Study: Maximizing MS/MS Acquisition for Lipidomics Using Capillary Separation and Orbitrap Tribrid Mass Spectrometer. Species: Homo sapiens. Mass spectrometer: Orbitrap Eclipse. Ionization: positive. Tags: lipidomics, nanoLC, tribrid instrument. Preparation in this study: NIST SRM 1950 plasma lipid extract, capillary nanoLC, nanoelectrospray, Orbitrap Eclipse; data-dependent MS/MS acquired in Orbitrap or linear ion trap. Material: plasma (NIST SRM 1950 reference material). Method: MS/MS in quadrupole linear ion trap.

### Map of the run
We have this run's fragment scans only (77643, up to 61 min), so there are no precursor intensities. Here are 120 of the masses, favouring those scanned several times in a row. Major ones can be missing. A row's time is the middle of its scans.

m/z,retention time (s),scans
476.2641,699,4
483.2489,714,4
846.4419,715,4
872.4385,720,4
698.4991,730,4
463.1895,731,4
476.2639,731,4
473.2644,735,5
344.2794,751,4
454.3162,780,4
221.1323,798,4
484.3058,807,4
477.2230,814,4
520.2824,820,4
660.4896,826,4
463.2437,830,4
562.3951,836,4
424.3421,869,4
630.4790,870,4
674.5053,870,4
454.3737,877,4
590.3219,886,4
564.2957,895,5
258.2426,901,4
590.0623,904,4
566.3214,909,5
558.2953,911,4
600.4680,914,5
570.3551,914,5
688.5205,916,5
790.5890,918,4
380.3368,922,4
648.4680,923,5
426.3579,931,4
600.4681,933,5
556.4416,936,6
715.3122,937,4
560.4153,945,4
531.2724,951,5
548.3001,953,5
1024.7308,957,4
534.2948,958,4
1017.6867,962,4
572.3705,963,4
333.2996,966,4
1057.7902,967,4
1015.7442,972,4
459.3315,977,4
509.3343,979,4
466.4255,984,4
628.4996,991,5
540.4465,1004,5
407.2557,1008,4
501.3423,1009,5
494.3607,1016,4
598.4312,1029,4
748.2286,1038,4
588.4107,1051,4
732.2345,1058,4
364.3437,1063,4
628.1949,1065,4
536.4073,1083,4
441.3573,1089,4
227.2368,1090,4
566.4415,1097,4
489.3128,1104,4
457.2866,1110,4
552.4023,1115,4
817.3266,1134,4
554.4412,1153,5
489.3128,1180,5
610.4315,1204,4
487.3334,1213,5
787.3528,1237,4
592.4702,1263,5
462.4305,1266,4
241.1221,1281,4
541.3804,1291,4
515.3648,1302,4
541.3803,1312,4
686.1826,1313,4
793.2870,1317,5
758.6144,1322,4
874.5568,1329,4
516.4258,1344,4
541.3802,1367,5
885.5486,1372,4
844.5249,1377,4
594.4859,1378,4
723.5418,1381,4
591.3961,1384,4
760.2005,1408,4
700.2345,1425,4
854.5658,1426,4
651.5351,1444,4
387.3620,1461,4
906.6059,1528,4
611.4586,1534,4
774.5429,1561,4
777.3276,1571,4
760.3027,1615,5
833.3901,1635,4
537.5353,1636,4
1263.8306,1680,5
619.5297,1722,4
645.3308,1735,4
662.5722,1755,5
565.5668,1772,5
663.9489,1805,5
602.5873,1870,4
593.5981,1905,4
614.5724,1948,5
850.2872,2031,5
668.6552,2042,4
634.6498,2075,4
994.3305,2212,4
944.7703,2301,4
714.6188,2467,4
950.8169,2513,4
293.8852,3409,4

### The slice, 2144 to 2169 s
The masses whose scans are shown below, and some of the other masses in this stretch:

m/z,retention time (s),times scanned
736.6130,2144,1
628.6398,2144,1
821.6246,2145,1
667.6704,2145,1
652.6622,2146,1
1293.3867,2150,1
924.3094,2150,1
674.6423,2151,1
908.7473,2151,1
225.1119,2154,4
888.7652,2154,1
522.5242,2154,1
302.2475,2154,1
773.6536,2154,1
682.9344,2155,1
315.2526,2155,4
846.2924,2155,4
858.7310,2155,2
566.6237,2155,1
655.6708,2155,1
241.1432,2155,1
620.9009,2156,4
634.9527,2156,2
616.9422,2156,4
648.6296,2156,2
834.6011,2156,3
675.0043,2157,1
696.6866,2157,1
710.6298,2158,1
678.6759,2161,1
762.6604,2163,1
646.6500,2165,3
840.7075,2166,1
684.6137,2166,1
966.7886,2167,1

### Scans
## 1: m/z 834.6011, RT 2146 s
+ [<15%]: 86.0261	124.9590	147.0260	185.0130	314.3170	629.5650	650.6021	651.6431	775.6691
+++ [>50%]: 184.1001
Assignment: Tentative composition C48H85NO8P+.
Peaks: 651.6431 = C46H83O+

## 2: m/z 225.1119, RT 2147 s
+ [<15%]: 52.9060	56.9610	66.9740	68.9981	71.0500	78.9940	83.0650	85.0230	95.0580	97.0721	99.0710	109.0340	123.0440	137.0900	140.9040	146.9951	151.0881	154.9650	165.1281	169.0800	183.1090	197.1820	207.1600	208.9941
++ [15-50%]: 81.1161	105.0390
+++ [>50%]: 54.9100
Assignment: Composition C12H17O4+; not identified further. This scan alone may not settle the call. Some main peaks are unassigned, so the spectrum may be mixed.

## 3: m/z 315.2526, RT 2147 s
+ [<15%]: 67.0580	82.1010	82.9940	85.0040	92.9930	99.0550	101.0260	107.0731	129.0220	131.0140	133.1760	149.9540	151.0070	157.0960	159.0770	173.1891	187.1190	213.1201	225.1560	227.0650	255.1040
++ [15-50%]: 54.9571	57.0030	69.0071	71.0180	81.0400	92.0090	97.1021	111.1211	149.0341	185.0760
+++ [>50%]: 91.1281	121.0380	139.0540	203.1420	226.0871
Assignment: Composition C18H35O4+; not identified further. This scan alone may not settle the call. Some main peaks are unassigned, so the spectrum may be mixed.

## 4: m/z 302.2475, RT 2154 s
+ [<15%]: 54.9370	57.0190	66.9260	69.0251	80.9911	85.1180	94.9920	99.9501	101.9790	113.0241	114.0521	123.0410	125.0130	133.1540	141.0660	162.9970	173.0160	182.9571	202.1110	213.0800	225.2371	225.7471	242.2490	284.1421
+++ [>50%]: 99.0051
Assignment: Tentative composition C20H32NO+. Some main peaks are unassigned, so the spectrum may be mixed.

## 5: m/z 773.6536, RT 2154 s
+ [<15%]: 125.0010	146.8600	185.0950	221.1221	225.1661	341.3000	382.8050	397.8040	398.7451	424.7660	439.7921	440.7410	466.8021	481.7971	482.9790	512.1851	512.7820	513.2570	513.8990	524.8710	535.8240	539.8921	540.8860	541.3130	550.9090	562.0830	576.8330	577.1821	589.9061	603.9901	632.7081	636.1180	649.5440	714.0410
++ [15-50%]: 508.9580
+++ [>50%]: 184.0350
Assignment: Tentative composition C44H90N2O6P+.

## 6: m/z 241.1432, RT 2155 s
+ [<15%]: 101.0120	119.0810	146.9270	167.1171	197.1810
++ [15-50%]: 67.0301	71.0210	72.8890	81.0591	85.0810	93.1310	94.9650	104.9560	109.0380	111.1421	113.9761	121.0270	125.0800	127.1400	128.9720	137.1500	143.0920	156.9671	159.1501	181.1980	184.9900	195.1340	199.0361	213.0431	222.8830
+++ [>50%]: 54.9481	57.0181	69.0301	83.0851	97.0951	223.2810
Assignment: Unassigned.

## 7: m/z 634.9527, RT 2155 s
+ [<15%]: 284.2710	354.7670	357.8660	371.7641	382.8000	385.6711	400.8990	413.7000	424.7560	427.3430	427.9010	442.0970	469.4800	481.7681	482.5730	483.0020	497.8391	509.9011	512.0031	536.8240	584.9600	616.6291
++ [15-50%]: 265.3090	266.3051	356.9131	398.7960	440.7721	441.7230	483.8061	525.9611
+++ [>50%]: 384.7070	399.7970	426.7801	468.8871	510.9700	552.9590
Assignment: Likely inorganic or metal-containing ion.

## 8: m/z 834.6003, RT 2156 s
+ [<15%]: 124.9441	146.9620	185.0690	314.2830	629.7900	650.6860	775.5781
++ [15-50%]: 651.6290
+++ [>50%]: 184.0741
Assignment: phosphatidylcholine; PC 40:6; C48H84NO8P; [M+H]+.

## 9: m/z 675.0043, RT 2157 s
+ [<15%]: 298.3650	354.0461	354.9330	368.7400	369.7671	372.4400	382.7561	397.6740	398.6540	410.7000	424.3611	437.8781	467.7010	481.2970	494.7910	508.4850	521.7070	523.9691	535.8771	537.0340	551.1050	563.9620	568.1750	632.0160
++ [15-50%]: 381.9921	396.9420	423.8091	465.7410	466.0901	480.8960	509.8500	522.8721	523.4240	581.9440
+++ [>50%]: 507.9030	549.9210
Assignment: Likely inorganic or metal-containing ion.

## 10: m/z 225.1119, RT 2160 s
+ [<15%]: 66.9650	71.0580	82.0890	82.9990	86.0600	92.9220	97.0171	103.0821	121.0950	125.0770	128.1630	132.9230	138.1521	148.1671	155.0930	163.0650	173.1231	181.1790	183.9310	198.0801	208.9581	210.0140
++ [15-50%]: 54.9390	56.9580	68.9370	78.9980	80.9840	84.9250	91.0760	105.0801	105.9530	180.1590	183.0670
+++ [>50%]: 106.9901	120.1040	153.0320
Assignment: Composition C12H17O4+; not identified further. This scan alone may not settle the call. Some main peaks are unassigned, so the spectrum may be mixed.

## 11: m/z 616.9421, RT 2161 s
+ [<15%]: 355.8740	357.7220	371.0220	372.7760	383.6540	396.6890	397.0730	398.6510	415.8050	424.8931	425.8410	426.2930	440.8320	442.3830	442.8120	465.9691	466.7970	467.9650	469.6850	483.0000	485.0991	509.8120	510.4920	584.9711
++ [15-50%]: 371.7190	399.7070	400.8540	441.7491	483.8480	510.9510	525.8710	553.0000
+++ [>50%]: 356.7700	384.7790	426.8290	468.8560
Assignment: Likely inorganic or metal-containing ion.

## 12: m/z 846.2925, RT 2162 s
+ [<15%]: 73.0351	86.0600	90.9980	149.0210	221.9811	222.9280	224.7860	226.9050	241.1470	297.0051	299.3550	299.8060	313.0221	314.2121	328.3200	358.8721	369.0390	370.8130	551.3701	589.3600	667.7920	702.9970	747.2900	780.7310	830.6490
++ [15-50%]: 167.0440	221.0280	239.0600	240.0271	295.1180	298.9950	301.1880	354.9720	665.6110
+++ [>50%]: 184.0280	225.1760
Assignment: Unknown.

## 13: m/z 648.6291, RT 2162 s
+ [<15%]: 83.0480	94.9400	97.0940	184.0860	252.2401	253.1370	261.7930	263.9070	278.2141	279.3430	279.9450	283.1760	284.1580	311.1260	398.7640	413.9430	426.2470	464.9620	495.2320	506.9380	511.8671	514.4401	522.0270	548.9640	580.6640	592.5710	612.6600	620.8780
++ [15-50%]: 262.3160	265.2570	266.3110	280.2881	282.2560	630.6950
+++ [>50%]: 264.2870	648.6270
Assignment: Tentative composition C42H82NO3+. This scan alone may not settle the call. Some main peaks are unassigned, so the spectrum may be mixed.

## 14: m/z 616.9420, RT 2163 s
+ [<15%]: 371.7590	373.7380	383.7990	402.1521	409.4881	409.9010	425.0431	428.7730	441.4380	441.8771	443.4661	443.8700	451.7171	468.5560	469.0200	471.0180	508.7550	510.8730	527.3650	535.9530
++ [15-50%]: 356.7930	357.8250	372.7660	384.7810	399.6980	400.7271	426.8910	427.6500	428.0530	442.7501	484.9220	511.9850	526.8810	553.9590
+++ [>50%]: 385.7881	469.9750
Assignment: Likely inorganic or metal-containing ion.

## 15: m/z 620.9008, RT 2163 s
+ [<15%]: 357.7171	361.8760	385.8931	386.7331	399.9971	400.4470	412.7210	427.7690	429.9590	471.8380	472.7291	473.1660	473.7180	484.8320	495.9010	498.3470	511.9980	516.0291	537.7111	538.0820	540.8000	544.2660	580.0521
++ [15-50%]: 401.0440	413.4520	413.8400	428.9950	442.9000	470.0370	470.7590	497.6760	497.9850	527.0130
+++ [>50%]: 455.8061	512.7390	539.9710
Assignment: Likely inorganic or metal-containing ion.

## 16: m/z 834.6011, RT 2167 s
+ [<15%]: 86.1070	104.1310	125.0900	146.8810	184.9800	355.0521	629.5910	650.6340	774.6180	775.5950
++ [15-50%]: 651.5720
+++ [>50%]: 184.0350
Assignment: Tentative composition C48H85NO8P+. This scan alone may not settle the call.

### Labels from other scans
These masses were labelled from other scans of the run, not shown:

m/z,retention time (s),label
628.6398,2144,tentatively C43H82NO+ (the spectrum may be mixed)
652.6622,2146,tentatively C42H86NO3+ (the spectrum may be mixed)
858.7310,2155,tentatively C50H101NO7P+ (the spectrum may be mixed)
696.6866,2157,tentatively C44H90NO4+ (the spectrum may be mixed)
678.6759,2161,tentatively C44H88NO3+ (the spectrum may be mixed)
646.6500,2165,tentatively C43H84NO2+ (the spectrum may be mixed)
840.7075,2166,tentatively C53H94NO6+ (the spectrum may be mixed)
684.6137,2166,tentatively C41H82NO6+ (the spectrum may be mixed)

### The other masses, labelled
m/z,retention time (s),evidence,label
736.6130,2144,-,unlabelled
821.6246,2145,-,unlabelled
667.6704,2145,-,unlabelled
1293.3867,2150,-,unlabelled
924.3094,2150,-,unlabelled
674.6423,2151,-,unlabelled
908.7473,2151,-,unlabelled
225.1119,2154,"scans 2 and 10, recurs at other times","probably C12H17O4+ (the spectrum may be mixed) (perhaps background, or a peak's tail)"
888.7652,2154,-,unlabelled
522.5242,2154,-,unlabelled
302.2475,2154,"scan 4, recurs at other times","tentatively C20H32NO+ (the spectrum may be mixed) (perhaps background, or a peak's tail)"
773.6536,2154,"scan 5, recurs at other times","tentatively C44H90N2O6P+ (perhaps background, or a peak's tail)"
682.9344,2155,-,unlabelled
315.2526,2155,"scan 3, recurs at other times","probably C18H35O4+ (the spectrum may be mixed) (perhaps background, or a peak's tail)"
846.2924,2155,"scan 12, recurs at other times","unlabelled (perhaps background, or a peak's tail)"
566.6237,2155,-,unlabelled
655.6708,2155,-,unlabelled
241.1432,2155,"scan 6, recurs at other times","unlabelled (perhaps background, or a peak's tail)"
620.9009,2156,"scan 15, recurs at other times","probably an inorganic or metal-containing ion (perhaps background, or a peak's tail)"
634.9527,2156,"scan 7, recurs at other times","probably an inorganic or metal-containing ion (perhaps background, or a peak's tail)"
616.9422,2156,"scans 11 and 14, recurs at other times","probably an inorganic or metal-containing ion (perhaps background, or a peak's tail)"
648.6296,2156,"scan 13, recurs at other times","tentatively C42H82NO3+ (the spectrum may be mixed) (perhaps background, or a peak's tail)"
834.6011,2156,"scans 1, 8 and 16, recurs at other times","PC 40:6, C48H84NO8P [M+H]+ (perhaps background, or a peak's tail)"
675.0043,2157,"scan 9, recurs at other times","probably an inorganic or metal-containing ion (perhaps background, or a peak's tail)"
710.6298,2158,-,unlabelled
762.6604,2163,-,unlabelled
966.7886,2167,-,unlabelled